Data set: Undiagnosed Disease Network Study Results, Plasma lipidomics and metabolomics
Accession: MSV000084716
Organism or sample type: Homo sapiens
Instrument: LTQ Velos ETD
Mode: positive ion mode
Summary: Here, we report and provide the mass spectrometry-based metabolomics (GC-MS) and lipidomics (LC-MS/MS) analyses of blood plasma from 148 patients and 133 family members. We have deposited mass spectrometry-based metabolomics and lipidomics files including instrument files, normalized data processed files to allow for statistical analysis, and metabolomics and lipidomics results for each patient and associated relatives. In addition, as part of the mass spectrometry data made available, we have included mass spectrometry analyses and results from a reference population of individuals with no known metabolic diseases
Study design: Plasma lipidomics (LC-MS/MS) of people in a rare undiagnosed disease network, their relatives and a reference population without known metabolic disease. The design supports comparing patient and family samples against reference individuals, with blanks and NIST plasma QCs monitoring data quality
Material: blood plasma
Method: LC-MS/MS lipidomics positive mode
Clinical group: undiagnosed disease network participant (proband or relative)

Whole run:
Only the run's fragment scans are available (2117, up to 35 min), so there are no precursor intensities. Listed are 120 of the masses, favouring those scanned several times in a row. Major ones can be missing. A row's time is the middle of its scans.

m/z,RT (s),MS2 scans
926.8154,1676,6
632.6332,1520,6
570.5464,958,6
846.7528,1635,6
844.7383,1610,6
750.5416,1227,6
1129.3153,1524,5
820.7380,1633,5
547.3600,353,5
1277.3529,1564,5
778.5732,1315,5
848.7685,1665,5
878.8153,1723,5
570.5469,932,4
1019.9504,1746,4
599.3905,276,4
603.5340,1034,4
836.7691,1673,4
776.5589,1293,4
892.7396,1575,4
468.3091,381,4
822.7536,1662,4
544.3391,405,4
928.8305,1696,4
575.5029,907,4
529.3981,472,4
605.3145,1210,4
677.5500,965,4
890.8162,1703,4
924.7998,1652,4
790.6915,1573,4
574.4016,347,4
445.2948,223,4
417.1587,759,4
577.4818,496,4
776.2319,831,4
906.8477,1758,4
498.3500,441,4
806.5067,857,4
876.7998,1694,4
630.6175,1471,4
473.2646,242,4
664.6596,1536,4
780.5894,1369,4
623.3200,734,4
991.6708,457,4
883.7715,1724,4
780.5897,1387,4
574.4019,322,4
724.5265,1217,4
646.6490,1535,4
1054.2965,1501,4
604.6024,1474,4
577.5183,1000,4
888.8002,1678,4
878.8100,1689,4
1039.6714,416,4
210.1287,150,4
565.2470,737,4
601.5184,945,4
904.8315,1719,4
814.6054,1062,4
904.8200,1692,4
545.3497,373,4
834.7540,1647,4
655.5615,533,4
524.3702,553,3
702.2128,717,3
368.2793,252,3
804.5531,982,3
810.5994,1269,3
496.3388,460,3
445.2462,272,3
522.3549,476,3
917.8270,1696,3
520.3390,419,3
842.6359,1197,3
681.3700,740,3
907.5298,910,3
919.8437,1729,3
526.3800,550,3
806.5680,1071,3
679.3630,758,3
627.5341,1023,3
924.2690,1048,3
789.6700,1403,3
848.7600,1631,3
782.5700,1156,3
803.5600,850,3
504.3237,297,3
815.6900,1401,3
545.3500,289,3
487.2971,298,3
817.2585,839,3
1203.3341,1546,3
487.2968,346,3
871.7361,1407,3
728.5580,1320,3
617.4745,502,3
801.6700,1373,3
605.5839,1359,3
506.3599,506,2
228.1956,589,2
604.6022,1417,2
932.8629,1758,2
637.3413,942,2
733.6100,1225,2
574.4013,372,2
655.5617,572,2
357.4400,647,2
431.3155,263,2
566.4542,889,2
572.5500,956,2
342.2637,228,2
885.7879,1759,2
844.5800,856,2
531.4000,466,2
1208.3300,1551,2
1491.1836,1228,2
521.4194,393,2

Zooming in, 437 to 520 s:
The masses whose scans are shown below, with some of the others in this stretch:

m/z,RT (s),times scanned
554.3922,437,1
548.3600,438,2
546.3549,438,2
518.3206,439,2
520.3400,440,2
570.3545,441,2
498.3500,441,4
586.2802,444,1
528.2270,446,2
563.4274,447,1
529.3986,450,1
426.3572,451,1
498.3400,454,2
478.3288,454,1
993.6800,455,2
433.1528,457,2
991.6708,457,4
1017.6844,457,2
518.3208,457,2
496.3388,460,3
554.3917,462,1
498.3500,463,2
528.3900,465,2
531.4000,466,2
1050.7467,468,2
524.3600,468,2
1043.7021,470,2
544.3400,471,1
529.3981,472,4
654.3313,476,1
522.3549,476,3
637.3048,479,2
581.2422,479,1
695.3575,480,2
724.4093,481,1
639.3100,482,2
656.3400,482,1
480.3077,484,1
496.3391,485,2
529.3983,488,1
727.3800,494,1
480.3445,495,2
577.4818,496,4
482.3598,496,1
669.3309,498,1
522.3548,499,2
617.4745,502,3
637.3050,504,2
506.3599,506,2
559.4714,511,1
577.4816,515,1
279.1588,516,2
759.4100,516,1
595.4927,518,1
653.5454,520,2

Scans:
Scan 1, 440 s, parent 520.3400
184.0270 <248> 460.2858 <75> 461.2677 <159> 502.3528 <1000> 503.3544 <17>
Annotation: Tentative composition C26H51NO7P+. A better scan would help confirm this. Much of the strong signal is not assigned to this ion.

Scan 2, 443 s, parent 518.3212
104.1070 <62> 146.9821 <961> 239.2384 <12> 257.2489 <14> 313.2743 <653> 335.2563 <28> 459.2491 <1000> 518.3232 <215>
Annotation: Tentatively the lipid LPC 16:0 (C24H50NO7P, [M+Na]+).
Peak formulas, by exact mass: 518.3232 precursor; 459.2491 C21H41NaO7P+ loss of C3H9N; 313.2743 C19H37O3+; 146.9821 C2H5NaO4P+; 104.1070 C5H14NO+

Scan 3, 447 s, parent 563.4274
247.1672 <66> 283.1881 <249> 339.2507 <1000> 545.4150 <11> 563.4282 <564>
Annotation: Tentative composition C32H60NaO6+.
Peak formulas, by exact mass: 563.4282 precursor; 339.2507 C18H36NaO4+; 283.1881 C14H28NaO4+; 247.1672 C14H24NaO2+

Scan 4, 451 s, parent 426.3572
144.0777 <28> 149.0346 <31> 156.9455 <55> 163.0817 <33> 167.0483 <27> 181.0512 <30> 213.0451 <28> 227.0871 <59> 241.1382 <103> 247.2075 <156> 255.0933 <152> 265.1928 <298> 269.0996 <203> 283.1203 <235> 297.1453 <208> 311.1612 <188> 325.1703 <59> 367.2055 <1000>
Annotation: Tentative composition C25H48NO4+. A better scan would help confirm this. Much of the strong signal is not assigned to this ion.

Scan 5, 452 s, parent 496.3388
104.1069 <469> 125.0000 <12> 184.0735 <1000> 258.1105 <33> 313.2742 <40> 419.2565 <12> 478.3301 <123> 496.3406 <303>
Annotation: [M+H]+ of LPC 16:0, C24H50NO7P (rule-based lipid annotation).
Peak formulas, by exact mass: 496.3406 precursor; 478.3301 C24H49NO6P+ loss of H2O; 184.0735 C5H15NO4P+; 104.1069 C5H14NO+

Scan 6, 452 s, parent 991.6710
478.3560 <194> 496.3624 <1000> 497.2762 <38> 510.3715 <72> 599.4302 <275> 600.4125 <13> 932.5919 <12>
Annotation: Appears at about the same time as scan 5, and the two masses fit one molecule, C24H50NO7P, as [M+H]+ there and [2M+H]+ here. That would make the ion C48H101N2O14P2+.
Peak formulas, by exact mass: 496.3624 C28H50NO6+

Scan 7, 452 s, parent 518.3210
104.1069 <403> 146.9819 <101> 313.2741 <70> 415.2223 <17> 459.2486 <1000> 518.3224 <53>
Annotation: Elutes with scan 5, and the two masses fit one molecule, C24H50NO7P, as [M+H]+ there and [M+Na]+ here. Likely the lipid LPC 16:0 (C24H50NO7P, [M+Na]+).
Peak formulas, by exact mass: 518.3224 precursor; 459.2486 C21H41NaO7P+ loss of C3H9N; 313.2741 C19H37O3+; 146.9819 C2H5NaO4P+; 104.1069 C5H14NO+

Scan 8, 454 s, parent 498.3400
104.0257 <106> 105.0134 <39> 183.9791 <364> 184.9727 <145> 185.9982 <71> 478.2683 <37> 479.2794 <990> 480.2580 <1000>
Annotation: Tentative composition C27H48NO7+. A better scan would help confirm this. Much of the strong signal is not assigned to this ion.

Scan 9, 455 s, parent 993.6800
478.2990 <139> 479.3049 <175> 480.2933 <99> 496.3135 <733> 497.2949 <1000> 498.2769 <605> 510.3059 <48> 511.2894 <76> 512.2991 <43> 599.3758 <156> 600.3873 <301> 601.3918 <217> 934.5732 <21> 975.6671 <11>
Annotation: Tentative composition C48H101N2O14P2+. What was isolated is the M+2 isotope of that ion.

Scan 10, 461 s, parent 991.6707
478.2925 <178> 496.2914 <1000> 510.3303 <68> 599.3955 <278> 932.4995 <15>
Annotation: Appears at about the same time as scan 5, and together they fit one molecule, C24H50NO7P, as [M+H]+ there and [2M+H]+ here. So this ion is probably C48H101N2O14P2+.
Peak formulas, by exact mass: 599.3955 C28H61N2O7P2+; 478.2925 C23H45NO7P+

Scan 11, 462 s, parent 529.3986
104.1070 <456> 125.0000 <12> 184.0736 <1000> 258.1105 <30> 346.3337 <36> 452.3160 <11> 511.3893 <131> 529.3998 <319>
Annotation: Precursor ion composition C32H53N2O4+; no structure assigned.
Peak formulas, by exact mass: 529.3998 precursor; 511.3893 C32H51N2O3+ loss of H2O; 104.1070 C5H14NO+

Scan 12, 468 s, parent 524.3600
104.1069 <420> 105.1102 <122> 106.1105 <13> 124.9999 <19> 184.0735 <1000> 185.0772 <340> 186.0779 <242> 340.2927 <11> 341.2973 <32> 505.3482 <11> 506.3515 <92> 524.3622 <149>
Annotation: Tentative composition C26H53NO7P+. What was isolated is the M+2 isotope of that ion.

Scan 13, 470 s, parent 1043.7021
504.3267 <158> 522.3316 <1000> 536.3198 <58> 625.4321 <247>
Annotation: Composition C52H105N2O14P2+; not identified further. A better scan would help confirm this. Much of the strong signal is not assigned to this ion.

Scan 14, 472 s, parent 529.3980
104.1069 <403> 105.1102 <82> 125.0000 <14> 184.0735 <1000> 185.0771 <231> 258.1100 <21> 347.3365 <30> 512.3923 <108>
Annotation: Low-mass fragments fit 104.1069 C5H14NO+. Tentative formulas, best first: C25H58N2O7P+, score 0.12.

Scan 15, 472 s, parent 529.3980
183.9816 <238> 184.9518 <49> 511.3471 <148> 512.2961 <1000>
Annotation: Tentative composition C32H53N2O4+. A better scan would help confirm this. Much of the strong signal is not assigned to this ion.

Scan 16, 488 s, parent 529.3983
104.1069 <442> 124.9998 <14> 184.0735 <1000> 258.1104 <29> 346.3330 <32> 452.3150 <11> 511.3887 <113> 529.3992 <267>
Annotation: Losses from the precursor: H2O to 511.3887. Tentative formulas, best first: C32H53N2O4+, score 0.81. The first would be C32H52N2O4 as [M+H]+. If C32H53N2O4+: fragment formulas: 511.3887 C32H51N2O3+, 104.1069 C5H14NO+.

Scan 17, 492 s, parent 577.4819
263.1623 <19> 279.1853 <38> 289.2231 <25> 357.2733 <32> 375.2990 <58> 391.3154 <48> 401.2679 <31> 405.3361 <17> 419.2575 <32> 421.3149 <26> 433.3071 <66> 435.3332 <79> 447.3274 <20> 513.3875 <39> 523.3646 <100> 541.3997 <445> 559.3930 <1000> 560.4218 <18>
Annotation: Composition C36H65O5+; not identified further. A better scan would help confirm this. Much of the strong signal is not assigned to this ion.

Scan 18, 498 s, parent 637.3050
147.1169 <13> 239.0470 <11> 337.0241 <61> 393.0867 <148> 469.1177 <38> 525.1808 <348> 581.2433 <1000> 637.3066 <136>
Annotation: Losses from the precursor: C4H8 to 581.2433. Tentative formulas, best first: C29H49O15+, score 0.86; C27H50NaO15+, score 0.08. The first would be C29H48O15 as [M+H]+. If C29H49O15+: fragments: 581.2433 C25H41O15+, 525.1808 C21H33O15+, 393.0867 C11H21O15+.

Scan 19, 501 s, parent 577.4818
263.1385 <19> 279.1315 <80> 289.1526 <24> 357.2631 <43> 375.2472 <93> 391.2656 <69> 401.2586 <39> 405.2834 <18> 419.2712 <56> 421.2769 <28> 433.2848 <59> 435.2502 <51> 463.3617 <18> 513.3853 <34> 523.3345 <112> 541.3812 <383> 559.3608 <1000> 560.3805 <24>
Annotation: Composition C36H65O5+; not identified further. A better scan would help confirm this. Much of the strong signal is not assigned to this ion.

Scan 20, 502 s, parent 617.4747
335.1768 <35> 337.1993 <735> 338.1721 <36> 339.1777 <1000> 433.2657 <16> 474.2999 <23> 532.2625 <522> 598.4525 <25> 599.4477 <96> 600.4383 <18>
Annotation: Tentative composition C36H66NaO6+. A better scan would help confirm this.
Peak formulas, by exact mass: 339.1777 C16H28NaO6+; 337.1993 C17H30NaO5+

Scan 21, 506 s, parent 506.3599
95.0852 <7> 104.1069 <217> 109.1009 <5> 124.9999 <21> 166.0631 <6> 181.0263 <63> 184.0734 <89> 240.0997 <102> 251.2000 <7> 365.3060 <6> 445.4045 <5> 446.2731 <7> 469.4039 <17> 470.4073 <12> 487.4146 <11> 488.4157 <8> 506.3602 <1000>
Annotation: Ion C26H53NO6P+, likely [M+H]+ of C26H52NO6P; structure open. Class: Glycerophospholipids.
Peak formulas, by exact mass: 506.3602 precursor; 240.0997 C8H19NO5P+; 184.0734 C5H15NO4P+; 181.0263 C5H10O5P+; 124.9999 C2H6O4P+; 104.1069 C5H14NO+

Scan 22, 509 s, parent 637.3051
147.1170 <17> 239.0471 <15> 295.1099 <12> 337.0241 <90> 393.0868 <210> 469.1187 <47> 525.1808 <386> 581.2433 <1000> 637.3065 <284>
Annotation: Losses from the precursor: C4H8 to 581.2433. Tentative formulas, best first: C29H49O15+, score 0.80. The first would be C29H48O15 as [M+H]+. If C29H49O15+: fragments: 581.2433 C25H41O15+, 525.1808 C21H33O15+, 469.1187 C17H25O15+, 393.0868 C11H21O15+.

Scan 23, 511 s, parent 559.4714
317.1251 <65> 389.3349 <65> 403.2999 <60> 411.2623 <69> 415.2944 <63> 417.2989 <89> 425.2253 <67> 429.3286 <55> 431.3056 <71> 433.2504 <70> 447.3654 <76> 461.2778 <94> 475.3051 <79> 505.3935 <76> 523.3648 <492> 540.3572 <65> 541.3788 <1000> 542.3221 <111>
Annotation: Tentative composition C36H63O4+. A better scan would help confirm this. Much of the strong signal is not assigned to this ion.

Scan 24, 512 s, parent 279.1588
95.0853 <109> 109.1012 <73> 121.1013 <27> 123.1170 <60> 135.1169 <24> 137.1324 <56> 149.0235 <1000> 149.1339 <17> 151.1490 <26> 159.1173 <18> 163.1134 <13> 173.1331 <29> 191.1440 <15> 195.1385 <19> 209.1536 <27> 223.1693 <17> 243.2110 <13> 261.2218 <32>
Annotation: [M+H]+ of C16H22O4; a weak lead is Dibutyl phthalate, CCCCOC(=O)c1ccccc1C(=O)OCCCC or something close to it. Class: Benzene and substituted derivatives.
Peak formulas, by exact mass: 149.0235 C8H5O3+ loss of C8H18O; 137.1324 C10H17+ loss of C6H6O4; 123.1170 C9H15+ loss of C7H8O4; 109.1012 C8H13+ loss of C8H10O4; 95.0853 C7H11+ loss of C9H12O4

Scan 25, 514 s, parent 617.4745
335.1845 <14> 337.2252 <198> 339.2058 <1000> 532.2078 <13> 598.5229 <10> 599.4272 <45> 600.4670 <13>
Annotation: Tentative composition C36H66NaO6+. A better scan would help confirm this.

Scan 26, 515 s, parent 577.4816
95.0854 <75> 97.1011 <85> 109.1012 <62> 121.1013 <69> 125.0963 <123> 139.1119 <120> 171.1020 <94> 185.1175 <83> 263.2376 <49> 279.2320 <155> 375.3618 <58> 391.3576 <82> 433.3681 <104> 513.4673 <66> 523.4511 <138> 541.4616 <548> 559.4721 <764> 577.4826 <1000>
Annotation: Composition C36H65O5+; not identified further.
Peak formulas, by exact mass: 577.4826 precursor; 559.4721 C36H63O4+ loss of H2O; 541.4616 C36H61O3+ loss of 2 H2O; 523.4511 C36H59O2+ loss of 3 H2O; 513.4673 C35H61O2+ loss of CH2O2 + H2O; 433.3681 C28H49O3+ loss of C8H16O2; 391.3576 C26H47O2+ loss of C10H18O3; 375.3618 C26H47O+; 279.2320 C18H31O2+; 263.2376 C18H31O+; 185.1175 C10H17O3+; 171.1020 C9H15O3+; 139.1119 C9H15O+; 125.0963 C8H13O+; 121.1013 C9H13+; 109.1012 C8H13+; 97.1011 C7H13+; 95.0854 C7H11+

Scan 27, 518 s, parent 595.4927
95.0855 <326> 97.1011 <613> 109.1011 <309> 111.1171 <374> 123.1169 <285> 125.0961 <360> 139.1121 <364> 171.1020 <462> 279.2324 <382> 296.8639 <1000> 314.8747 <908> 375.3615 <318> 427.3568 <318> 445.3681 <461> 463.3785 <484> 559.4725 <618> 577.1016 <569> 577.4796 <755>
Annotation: Tentative composition C36H67O6+.
Peak formulas, by exact mass: 559.4725 C36H63O4+ loss of 2 H2O; 463.3785 C29H51O4+ loss of C7H16O2; 375.3615 C26H47O+; 279.2324 C18H31O2+; 171.1020 C9H15O3+; 139.1121 C9H15O+; 125.0961 C8H13O+; 123.1169 C9H15+; 111.1171 C8H15+; 109.1011 C8H13+; 97.1011 C7H13+; 95.0855 C7H11+

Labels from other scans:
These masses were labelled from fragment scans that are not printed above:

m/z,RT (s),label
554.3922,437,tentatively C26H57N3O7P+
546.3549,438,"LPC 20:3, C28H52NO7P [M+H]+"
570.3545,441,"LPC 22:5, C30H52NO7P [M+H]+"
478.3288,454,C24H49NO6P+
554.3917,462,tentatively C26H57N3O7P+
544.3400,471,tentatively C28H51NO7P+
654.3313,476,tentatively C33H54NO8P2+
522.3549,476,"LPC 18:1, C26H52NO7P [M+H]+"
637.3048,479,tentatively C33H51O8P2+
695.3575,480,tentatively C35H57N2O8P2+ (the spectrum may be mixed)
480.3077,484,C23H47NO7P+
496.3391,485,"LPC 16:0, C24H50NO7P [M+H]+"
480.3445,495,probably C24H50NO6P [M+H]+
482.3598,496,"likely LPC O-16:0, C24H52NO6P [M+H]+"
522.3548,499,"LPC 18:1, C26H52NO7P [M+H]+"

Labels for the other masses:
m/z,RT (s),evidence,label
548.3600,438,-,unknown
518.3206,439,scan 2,"tentatively LPC 16:0, C24H50NO7P [M+Na]+"
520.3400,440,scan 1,tentatively C26H51NO7P+ (the spectrum may be mixed)
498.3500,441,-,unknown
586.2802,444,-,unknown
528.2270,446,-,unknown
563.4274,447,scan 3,tentatively C32H60NaO6+
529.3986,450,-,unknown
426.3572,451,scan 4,tentatively C25H48NO4+ (the spectrum may be mixed)
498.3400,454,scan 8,tentatively C27H48NO7+ (the spectrum may be mixed)
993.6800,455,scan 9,perhaps an isotope peak of C48H101N2O14P2+
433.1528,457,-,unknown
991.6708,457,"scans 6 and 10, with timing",probably [2M+H]+ of the molecule that gives 496.3388 (LPC 16:0)
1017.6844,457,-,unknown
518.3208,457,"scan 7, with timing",probably [M+Na]+ of the molecule that gives 496.3388 (LPC 16:0)
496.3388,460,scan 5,"LPC 16:0, C24H50NO7P [M+H]+"
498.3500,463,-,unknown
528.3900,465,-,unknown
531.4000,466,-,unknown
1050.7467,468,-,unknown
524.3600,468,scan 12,perhaps an isotope peak of C26H53NO7P+
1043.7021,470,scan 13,probably C52H105N2O14P2+ (the spectrum may be mixed)
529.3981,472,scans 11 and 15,C32H53N2O4+
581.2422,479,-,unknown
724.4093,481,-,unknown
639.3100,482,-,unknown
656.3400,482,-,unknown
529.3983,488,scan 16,unknown
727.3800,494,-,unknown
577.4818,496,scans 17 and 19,probably C36H65O5+ (the spectrum may be mixed)
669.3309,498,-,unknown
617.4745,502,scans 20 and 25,tentatively C36H66NaO6+
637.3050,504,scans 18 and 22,unknown
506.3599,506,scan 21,probably C26H52NO6P [M+H]+
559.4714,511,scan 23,tentatively C36H63O4+ (the spectrum may be mixed)
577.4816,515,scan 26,C36H65O5+
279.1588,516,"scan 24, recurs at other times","tentatively Dibutyl phthalate or an isomer, C16H22O4 [M+H]+, usually a lab contaminant (perhaps background, or a peak's tail)"
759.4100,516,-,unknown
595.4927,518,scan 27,tentatively C36H67O6+
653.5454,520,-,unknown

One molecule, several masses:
- At 460 s, 3 masses probably come from one molecule, LPC 16:0 (C24H50NO7P): 496.3388 [M+H]+, 518.3208 [M+Na]+ and 991.6708 [2M+H]+.